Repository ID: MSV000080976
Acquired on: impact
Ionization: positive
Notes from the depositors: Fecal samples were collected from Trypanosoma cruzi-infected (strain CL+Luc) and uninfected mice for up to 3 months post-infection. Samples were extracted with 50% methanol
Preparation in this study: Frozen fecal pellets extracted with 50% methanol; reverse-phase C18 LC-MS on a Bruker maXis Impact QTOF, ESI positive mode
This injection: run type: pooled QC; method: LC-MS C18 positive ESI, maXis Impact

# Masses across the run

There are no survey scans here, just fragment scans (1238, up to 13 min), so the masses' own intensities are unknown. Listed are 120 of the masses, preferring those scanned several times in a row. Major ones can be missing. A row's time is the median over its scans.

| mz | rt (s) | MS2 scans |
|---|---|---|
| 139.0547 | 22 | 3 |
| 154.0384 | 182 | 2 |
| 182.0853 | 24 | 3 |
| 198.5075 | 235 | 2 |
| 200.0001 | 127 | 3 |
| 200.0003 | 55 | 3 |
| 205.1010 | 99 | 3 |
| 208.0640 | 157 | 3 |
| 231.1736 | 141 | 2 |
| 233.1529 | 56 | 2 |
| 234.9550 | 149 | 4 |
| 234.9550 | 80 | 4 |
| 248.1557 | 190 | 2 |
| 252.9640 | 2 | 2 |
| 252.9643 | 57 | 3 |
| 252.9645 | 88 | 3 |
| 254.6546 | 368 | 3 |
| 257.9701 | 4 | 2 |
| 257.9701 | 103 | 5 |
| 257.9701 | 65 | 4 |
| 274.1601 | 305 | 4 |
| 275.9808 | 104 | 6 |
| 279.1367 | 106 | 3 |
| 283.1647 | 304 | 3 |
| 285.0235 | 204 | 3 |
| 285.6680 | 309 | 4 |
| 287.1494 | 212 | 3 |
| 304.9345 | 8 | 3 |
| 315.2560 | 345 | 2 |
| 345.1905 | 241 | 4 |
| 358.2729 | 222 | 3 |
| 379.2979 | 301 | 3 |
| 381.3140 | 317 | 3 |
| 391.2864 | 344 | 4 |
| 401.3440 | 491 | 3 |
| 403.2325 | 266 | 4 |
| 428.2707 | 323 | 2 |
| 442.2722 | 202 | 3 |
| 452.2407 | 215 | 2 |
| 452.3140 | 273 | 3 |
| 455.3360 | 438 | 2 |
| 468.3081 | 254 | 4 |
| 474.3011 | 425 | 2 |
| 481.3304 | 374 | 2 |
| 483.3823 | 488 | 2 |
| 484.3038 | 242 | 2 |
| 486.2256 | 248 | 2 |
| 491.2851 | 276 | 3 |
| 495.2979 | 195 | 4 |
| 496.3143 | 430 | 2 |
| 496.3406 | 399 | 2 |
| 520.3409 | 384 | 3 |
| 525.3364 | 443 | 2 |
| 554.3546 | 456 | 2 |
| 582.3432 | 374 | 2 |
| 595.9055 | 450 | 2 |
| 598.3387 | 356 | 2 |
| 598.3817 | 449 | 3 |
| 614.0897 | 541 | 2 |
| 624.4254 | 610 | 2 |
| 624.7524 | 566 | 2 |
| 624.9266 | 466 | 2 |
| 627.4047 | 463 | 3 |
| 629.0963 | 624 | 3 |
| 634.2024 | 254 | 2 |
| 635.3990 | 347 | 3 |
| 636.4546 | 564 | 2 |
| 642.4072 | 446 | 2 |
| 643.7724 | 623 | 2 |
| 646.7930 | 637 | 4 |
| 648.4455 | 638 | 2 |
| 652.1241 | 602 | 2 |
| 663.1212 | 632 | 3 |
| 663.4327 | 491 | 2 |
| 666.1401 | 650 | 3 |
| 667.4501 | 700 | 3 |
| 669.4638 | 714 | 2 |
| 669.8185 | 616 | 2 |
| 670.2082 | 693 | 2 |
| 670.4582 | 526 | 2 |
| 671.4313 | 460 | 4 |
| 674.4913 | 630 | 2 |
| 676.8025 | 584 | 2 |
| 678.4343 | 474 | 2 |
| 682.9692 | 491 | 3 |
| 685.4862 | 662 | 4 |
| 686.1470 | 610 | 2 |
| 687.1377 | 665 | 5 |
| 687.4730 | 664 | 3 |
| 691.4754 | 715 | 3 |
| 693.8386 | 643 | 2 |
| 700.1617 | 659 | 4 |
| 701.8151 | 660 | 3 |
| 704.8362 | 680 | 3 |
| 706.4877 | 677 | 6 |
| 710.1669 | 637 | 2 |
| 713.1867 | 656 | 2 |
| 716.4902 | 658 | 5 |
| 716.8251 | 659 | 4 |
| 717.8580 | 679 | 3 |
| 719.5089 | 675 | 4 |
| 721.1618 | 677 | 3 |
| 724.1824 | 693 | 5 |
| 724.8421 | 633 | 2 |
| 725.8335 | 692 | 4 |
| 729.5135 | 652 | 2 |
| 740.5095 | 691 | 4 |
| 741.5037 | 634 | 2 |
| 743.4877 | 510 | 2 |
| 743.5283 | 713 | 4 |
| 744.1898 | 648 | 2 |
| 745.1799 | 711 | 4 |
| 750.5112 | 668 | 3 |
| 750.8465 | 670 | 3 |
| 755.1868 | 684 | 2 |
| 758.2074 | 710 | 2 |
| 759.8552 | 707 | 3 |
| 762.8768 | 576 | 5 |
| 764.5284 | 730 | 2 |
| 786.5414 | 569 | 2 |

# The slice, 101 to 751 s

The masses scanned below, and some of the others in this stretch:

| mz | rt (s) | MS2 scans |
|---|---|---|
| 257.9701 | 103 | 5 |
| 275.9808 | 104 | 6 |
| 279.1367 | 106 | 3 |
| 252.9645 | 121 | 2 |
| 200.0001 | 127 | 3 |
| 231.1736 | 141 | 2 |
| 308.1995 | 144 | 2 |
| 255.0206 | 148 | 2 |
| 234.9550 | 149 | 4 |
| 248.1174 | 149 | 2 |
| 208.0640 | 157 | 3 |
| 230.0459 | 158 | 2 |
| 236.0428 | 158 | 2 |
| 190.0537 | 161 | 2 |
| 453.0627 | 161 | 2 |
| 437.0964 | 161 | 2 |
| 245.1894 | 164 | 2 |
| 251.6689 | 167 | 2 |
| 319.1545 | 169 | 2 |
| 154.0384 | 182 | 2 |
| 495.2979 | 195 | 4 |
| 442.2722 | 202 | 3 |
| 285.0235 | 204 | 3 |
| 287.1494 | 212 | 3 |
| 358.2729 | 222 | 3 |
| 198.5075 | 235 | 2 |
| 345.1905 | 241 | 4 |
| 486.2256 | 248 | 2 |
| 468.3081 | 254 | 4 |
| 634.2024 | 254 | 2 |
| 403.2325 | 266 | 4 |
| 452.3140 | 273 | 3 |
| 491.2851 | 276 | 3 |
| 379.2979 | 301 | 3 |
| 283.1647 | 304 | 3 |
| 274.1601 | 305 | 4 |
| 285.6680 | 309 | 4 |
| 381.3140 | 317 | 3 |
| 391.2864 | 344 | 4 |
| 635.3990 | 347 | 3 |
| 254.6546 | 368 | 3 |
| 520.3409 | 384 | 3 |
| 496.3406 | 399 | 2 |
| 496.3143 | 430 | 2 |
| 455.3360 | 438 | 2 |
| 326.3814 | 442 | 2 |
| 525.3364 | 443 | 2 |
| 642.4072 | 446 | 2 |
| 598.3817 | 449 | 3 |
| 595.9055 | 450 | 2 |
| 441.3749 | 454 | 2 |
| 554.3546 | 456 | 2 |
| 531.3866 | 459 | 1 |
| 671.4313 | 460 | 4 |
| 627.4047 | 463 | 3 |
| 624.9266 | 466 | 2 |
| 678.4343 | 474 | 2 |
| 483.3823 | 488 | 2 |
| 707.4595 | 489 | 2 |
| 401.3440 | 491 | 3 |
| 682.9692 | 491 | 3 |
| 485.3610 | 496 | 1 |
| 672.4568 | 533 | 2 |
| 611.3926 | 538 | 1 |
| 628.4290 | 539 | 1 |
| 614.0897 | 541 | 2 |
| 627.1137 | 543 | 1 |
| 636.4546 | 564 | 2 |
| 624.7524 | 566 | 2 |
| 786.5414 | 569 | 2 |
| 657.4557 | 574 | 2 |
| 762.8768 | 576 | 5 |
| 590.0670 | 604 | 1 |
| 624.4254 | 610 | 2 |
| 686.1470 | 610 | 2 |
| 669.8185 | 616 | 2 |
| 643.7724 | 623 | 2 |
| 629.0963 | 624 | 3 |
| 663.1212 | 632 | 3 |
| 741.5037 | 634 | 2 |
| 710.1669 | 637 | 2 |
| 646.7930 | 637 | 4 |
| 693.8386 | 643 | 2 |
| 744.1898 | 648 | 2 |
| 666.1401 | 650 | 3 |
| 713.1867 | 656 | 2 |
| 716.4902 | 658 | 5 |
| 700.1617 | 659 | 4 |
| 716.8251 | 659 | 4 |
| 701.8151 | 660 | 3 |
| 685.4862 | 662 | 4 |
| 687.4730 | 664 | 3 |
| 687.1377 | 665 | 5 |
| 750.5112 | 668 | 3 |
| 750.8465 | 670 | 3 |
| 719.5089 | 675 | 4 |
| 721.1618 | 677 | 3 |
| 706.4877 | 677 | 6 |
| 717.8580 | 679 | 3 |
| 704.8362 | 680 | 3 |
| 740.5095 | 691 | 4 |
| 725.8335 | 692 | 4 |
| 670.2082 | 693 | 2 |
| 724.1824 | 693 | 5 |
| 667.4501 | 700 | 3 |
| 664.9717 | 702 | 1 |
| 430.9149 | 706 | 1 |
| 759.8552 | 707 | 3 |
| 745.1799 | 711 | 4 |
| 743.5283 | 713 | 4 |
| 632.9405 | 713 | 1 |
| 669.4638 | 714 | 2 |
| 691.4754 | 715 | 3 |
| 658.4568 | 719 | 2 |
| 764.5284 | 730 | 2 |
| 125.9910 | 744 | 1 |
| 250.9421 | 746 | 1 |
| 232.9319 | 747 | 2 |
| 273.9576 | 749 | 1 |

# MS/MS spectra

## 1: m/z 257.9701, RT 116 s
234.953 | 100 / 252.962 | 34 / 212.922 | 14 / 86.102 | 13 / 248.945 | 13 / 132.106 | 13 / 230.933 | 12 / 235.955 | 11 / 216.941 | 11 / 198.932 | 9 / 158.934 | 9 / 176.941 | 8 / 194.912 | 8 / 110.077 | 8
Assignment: Likely inorganic or metal-containing ion.

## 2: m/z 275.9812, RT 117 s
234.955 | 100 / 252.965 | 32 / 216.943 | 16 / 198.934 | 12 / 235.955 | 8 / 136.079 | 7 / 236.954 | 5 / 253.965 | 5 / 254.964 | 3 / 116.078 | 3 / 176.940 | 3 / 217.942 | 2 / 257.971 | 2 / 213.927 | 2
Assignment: Likely inorganic or metal-containing ion.

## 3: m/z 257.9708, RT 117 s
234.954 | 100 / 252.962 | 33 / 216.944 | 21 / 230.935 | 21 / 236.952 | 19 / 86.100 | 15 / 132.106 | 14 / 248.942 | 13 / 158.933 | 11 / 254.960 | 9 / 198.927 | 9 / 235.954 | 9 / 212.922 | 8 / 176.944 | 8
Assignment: Likely inorganic or metal-containing ion.

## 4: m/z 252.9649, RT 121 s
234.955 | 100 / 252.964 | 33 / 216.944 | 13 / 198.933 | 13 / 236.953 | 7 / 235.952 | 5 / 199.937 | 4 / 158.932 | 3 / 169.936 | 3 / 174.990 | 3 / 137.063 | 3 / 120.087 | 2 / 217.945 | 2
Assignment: Likely inorganic or metal-containing ion.

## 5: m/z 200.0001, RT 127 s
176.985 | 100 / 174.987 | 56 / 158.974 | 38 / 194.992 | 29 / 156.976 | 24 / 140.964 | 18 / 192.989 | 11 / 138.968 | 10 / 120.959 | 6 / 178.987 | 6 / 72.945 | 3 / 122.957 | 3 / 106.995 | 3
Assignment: Likely inorganic or metal-containing ion.

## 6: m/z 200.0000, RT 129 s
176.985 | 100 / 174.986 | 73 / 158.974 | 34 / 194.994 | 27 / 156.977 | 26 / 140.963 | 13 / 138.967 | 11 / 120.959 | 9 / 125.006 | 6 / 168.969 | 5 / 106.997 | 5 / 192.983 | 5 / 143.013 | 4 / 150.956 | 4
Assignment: Likely inorganic or metal-containing ion.

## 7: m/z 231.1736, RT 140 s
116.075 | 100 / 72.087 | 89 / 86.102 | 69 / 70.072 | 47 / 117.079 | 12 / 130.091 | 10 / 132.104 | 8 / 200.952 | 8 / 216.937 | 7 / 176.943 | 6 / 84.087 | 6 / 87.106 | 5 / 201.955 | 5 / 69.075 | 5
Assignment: Best ion formula, uncertain: C11H23N2O3+. This scan alone may not settle the call. Much of the strong signal is not assigned to this ion.

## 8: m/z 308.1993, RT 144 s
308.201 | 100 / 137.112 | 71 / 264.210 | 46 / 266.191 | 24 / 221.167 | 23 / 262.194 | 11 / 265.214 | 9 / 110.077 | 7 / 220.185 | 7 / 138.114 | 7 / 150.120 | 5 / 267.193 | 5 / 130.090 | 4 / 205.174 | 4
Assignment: Best ion formula, uncertain: C16H26N3O3+. This scan alone may not settle the call.

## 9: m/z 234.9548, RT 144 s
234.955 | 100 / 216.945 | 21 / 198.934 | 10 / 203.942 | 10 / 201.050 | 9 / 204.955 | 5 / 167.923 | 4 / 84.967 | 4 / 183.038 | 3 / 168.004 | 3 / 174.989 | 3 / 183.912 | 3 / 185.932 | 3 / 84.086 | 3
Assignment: Likely inorganic or metal-containing ion. This scan alone may not settle the call.

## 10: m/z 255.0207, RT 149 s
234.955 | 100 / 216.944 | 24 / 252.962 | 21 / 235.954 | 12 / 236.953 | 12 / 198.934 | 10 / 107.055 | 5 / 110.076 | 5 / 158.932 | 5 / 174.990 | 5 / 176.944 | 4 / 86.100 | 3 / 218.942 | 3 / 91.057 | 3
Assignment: Likely inorganic or metal-containing ion.

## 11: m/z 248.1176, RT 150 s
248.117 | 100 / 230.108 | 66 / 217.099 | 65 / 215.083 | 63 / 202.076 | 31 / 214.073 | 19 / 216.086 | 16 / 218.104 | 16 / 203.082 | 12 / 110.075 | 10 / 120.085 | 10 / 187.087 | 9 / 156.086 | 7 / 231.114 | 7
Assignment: Losses from the precursor: H2O to 230.108, C2H6O to 202.076.

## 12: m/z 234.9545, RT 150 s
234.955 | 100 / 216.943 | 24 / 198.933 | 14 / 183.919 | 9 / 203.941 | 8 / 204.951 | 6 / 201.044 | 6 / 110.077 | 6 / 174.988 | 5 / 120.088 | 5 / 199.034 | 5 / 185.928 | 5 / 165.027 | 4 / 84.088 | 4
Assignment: Likely inorganic or metal-containing ion. This scan alone may not settle the call.

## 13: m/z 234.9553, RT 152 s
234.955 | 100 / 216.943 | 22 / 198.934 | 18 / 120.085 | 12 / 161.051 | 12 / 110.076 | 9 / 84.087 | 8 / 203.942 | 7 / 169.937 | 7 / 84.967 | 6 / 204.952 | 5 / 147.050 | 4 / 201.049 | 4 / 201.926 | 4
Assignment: Likely inorganic or metal-containing ion.

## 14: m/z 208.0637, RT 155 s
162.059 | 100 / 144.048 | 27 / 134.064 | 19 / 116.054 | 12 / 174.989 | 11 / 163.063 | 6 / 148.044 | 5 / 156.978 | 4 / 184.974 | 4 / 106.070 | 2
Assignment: Likely formula C7H13NO4S ([M+H]+, ion C7H14NO4S+).
Peak formulas, by exact mass: 116.054 = C5H10NS+; 134.064 = C5H12NOS+; 144.048 = C6H10NOS+; 148.044 = C5H10NO2S+; 162.059 = C6H12NO2S+

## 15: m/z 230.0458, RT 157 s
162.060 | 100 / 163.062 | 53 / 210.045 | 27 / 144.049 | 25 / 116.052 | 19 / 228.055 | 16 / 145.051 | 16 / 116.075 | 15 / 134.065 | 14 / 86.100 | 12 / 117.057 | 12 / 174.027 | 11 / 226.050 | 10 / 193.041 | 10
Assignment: Comes out with scan 14, and the two masses fit one molecule, C7H13NO4S, as [M+H]+ there and [M+Na]+ here. That would make the ion C7H13NNaO4S+.
Peak formulas, by exact mass: 116.052 = C5H10NS+; 134.065 = C5H12NOS+; 144.049 = C6H10NOS+; 145.051 = C6H9O4+; 162.060 = C6H12NO2S+

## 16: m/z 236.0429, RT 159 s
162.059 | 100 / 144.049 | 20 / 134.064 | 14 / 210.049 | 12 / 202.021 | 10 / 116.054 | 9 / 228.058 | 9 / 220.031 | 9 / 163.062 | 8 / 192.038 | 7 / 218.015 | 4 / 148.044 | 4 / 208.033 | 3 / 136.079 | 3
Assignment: Candidate ion formulas, none certain: C8H14NO3S2+ 0.14.

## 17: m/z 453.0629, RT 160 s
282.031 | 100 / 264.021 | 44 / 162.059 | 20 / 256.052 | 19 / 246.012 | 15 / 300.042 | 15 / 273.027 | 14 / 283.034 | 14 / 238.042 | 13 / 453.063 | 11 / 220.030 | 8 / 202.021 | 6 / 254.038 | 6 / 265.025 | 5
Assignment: Candidate ion formulas, none certain: C18H17N2O10S+ 0.24.

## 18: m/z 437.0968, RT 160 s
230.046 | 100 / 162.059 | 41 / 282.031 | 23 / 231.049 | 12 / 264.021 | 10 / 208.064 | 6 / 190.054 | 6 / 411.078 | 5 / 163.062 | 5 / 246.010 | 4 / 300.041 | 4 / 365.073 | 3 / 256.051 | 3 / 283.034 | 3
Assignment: Best ion formula, uncertain: C20H18N2NaO8+.

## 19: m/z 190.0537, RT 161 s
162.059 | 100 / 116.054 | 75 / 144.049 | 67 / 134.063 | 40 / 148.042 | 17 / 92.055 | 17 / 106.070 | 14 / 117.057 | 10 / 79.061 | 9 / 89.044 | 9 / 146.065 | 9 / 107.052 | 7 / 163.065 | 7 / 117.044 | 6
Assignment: Elutes with scan 14, and the two masses fit one molecule, C7H13NO4S, as [M+H]+ there and [M+H-H2O]+ here. Without that clue: Likely metal adduct ion.

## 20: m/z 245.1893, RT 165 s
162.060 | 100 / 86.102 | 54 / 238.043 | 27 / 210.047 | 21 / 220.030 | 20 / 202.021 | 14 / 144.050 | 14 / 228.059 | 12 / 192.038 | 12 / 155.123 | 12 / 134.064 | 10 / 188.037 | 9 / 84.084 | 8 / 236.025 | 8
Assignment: Best ion formula, uncertain: C12H25N2O3+. This scan alone may not settle the call. Much of the strong signal is not assigned to this ion.

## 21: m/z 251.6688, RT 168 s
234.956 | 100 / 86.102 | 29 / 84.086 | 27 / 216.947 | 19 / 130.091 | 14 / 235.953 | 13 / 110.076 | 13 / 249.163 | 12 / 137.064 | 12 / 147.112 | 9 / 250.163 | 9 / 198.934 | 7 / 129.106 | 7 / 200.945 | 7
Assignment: Unknown.

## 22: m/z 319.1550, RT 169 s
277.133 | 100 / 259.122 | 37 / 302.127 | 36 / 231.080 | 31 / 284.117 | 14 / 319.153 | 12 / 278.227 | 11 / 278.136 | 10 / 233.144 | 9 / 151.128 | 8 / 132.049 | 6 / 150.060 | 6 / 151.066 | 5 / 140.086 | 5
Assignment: Best ion formula, uncertain: C14H19N6O3+. This scan alone may not settle the call.
Peak formulas, by exact mass: 231.080 = C12H11N2O3+; 259.122 = C13H15N4O2+; 277.133 = C13H17N4O3+; 284.117 = C14H14N5O2+; 302.127 = C14H16N5O3+; 319.153 = C14H19N6O3+ (precursor)

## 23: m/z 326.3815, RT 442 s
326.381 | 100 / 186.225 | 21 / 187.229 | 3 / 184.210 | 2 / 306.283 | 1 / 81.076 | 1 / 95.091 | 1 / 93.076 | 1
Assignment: Best ion formula, uncertain: C22H48N+. This scan alone may not settle the call.

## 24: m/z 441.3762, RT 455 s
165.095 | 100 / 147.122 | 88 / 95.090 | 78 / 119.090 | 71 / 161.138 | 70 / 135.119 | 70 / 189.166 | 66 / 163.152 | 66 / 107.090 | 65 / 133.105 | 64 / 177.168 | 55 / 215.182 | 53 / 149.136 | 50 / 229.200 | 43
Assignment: The ion is C30H49O2+. This scan alone may not settle the call. Much of the strong signal is not assigned to this ion.

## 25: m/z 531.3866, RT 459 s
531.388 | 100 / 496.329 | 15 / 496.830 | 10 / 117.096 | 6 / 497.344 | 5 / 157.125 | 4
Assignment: Best ion formula, uncertain: C27H56NaO8+. Another ion of the same compound would help confirm this.

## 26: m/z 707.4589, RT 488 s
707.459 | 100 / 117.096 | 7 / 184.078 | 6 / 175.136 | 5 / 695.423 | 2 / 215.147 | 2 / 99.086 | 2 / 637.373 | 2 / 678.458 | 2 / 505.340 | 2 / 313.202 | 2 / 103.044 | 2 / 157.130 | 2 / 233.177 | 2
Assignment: Best ion formula, uncertain: C34H68NaO13+. This scan alone may not settle the call.

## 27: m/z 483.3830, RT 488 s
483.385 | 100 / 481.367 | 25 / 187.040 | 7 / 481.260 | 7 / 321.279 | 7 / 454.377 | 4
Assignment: Best ion formula, uncertain: C30H52NaO3+.

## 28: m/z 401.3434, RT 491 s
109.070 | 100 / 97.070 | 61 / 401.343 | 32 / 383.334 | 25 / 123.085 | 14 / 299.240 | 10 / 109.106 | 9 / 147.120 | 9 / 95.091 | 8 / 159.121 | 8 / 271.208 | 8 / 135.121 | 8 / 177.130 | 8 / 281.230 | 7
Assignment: Likely formula C27H44O2 ([M+H]+, ion C27H45O2+). Much of the strong signal is not assigned to this ion.

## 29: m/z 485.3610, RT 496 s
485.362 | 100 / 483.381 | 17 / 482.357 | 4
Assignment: The ion is C29H50NaO4+. Another ion of the same compound would help confirm this.

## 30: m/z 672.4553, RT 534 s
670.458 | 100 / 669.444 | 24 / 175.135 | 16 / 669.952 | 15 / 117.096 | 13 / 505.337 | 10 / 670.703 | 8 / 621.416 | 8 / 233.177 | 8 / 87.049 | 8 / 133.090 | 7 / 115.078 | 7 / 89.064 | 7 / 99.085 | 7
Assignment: Best ion formula, uncertain: C32H66NO13+. This spectrum alone may not be enough to confirm it. Much of the strong signal is not assigned to this ion.

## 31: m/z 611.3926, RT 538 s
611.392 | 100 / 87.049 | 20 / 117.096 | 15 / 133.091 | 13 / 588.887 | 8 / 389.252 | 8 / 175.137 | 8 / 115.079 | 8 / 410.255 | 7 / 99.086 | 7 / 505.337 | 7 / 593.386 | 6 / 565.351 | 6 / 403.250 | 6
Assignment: Losses from the precursor: H2O to 593.386, C2H6O to 565.351.

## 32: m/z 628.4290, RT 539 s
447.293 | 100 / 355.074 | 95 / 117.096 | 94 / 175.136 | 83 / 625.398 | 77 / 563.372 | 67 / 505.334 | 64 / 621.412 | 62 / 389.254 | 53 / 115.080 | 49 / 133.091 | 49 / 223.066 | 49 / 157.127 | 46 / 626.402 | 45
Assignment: Likely siloxane background ion. This scan alone may not settle the call.

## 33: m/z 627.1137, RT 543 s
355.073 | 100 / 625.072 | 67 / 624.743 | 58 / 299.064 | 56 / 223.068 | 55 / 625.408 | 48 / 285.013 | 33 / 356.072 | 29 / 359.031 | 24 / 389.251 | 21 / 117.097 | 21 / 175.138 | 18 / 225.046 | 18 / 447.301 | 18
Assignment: Likely siloxane background ion.

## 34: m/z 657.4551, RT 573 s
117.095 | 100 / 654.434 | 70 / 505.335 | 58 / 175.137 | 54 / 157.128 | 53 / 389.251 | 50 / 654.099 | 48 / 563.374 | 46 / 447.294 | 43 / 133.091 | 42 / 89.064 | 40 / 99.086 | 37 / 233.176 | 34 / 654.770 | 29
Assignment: Best ion formula, uncertain: C34H66NaO10+. This spectrum alone may not be enough to confirm it. Much of the strong signal is not assigned to this ion.

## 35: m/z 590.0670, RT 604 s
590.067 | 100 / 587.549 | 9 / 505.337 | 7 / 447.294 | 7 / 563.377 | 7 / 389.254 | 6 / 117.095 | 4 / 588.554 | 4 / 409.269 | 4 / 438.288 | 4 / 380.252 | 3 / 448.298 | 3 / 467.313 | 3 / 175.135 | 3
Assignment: Likely inorganic or metal-containing ion. This scan alone may not settle the call.

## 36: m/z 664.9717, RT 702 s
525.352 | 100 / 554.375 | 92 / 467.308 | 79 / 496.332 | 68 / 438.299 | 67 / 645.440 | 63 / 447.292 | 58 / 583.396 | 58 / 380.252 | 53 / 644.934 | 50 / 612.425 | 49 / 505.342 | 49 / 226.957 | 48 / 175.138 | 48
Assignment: Likely inorganic or metal-containing ion. This scan alone may not settle the call.

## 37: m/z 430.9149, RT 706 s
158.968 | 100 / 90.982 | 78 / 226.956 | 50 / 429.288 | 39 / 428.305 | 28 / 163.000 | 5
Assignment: Likely salt cluster ion.

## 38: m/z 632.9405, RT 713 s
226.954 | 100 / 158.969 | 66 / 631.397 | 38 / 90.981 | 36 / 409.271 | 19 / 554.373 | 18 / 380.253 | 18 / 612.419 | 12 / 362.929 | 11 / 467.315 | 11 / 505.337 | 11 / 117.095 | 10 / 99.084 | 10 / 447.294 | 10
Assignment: Likely inorganic or metal-containing ion. This scan alone may not settle the call.

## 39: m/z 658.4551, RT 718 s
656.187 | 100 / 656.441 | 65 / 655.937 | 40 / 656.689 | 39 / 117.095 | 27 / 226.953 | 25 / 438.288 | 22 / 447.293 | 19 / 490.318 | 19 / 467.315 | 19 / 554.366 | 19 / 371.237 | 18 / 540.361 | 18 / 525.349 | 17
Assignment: Not annotated.

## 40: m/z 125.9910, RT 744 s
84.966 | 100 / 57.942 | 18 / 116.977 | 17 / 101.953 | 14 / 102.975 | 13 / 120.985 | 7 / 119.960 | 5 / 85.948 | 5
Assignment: Likely inorganic or metal-containing ion.

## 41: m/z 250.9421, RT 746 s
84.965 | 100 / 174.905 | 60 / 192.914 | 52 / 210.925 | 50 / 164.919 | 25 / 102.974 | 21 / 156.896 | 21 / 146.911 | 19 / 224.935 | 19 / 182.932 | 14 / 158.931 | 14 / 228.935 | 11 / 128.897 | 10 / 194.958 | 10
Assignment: Likely inorganic or metal-containing ion.

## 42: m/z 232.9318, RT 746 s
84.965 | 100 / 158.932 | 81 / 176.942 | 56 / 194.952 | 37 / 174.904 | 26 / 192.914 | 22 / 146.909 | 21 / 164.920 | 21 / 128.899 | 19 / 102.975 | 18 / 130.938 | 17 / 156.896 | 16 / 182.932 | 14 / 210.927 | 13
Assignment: Likely inorganic or metal-containing ion.

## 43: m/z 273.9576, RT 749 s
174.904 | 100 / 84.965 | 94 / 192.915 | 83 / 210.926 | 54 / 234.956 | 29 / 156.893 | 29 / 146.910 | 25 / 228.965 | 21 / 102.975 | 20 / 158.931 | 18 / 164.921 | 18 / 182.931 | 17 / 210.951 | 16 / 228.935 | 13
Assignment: Likely inorganic or metal-containing ion.

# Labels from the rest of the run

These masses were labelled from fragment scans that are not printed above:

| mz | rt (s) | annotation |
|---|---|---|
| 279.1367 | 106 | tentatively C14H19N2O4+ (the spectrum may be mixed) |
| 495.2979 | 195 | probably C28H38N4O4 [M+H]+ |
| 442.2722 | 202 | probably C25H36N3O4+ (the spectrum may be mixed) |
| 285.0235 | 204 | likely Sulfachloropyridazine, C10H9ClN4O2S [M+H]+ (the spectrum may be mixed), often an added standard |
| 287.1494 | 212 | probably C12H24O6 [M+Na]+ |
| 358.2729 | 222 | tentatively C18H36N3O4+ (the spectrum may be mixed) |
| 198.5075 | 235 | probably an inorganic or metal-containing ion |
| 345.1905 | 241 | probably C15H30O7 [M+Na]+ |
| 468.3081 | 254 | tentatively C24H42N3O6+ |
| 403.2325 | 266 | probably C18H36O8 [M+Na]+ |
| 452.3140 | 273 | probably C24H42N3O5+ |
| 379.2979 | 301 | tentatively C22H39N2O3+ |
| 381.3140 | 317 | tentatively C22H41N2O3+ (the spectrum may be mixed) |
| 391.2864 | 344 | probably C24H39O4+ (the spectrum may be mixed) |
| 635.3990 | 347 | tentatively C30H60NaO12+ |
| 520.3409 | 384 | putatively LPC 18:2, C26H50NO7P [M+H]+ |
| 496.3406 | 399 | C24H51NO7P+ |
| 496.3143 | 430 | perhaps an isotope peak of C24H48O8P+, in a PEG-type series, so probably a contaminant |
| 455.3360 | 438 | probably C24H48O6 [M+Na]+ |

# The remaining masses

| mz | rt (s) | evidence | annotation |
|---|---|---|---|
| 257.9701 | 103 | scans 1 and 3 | probably an inorganic or metal-containing ion |
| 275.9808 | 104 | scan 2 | probably an inorganic or metal-containing ion |
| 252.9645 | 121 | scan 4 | probably an inorganic or metal-containing ion |
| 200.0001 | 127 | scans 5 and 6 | probably an inorganic or metal-containing ion |
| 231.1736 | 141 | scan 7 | tentatively C11H23N2O3+ (the spectrum may be mixed) |
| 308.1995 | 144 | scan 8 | tentatively C16H26N3O3+ |
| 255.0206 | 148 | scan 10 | probably an inorganic or metal-containing ion |
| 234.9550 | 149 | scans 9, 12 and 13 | probably an inorganic or metal-containing ion |
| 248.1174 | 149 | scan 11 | unlabelled |
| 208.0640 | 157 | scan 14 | probably C7H13NO4S [M+H]+ |
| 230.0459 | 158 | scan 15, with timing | probably [M+Na]+ of the molecule that gives 208.0640 (C7H13NO4S) |
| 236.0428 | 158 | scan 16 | unlabelled |
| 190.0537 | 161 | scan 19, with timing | probably [M+H-H2O]+ of the molecule that gives 208.0640 (C7H13NO4S) |
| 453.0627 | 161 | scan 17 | unlabelled |
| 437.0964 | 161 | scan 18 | tentatively C20H18N2NaO8+ |
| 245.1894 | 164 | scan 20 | tentatively C12H25N2O3+ (the spectrum may be mixed) |
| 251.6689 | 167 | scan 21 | unlabelled |
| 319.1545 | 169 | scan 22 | tentatively C14H19N6O3+ |
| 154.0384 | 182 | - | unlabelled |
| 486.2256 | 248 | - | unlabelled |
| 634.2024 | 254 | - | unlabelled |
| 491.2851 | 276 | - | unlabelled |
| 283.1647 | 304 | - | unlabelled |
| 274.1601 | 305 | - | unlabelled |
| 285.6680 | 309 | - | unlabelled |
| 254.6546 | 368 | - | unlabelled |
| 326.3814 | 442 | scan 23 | tentatively C22H48N+ |
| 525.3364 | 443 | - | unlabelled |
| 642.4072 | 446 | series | probably an ethoxylated polymer, in a series 44.026 Da apart in neutral mass |
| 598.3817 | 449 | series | probably an ethoxylated polymer, in a series 44.026 Da apart in neutral mass |
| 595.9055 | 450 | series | probably an ethoxylated polymer, in a series 44.026 Da apart in neutral mass |
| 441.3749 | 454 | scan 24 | probably C30H49O2+ (the spectrum may be mixed) |
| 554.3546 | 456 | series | probably an ethoxylated polymer, in a series 44.026 Da apart in neutral mass |
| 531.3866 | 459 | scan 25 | tentatively C27H56NaO8+ |
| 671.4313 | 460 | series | probably an ethoxylated polymer, in a series 44.026 Da apart in neutral mass |
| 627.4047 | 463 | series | probably an ethoxylated polymer, in a series 44.026 Da apart in neutral mass |
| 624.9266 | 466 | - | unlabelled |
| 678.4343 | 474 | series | probably an ethoxylated polymer, in a series 44.026 Da apart in neutral mass |
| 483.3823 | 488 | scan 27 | tentatively C30H52NaO3+ |
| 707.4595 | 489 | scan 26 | tentatively C34H68NaO13+, in a PEG-type series, so probably a contaminant |
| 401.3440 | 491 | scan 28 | probably C27H44O2 [M+H]+ (the spectrum may be mixed) |
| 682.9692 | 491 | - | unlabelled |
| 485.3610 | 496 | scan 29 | probably C29H50NaO4+ |
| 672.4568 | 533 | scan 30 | tentatively C32H66NO13+ (the spectrum may be mixed) |
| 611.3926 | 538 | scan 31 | unlabelled |
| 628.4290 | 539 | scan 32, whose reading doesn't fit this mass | unlabelled |
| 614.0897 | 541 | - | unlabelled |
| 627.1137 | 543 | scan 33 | probably a siloxane background ion |
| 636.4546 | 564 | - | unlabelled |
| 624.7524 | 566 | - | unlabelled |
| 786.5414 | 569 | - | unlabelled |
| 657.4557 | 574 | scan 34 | tentatively C34H66NaO10+ (the spectrum may be mixed), in a PEG-type series, so probably a contaminant |
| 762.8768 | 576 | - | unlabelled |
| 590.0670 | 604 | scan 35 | probably an inorganic or metal-containing ion |
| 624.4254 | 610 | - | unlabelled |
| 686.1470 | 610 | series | probably an ethoxylated polymer, in a series 44.026 Da apart in neutral mass |
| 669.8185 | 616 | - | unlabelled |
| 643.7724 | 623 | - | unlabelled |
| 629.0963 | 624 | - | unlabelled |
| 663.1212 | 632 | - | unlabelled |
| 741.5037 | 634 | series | probably an ethoxylated polymer, in a series 44.026 Da apart in neutral mass |
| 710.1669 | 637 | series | probably an ethoxylated polymer, in a series 44.026 Da apart in neutral mass |
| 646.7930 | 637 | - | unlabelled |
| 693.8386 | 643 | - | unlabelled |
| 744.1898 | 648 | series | probably an ethoxylated polymer, in a series 44.026 Da apart in neutral mass |
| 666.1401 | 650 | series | probably an ethoxylated polymer, in a series 44.026 Da apart in neutral mass |
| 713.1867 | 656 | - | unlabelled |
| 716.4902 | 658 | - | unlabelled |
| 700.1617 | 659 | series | probably an ethoxylated polymer, in a series 44.026 Da apart in neutral mass |
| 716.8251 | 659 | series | probably an ethoxylated polymer, in a series 44.026 Da apart in neutral mass |
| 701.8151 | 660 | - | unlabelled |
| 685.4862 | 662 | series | probably an ethoxylated polymer, in a series 44.026 Da apart in neutral mass |
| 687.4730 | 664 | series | probably an ethoxylated polymer, in a series 44.026 Da apart in neutral mass |
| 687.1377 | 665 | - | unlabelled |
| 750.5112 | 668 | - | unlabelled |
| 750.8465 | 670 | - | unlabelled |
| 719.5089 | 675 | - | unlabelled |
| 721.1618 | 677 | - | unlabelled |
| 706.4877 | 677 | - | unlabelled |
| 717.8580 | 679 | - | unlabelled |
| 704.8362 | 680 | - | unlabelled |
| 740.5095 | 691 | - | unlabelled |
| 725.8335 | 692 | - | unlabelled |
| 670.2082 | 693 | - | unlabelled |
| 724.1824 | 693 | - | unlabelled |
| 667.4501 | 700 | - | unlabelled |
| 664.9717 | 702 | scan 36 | probably an inorganic or metal-containing ion |
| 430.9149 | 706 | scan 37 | probably a salt cluster ion |
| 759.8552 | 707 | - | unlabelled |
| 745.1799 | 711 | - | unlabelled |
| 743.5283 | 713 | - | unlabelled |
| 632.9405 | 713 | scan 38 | probably an inorganic or metal-containing ion |
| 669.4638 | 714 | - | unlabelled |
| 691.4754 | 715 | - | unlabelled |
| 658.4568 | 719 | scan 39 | unlabelled |
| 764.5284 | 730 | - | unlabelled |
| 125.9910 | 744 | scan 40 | probably an inorganic or metal-containing ion |
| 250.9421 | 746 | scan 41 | probably an inorganic or metal-containing ion |
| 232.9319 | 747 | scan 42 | probably an inorganic or metal-containing ion |
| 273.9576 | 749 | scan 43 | probably an inorganic or metal-containing ion |

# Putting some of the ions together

- At 157 s, 3 masses probably come from one molecule, C7H13NO4S: 208.0640 [M+H]+, 230.0459 [M+Na]+ and 190.0537 [M+H-H2O]+.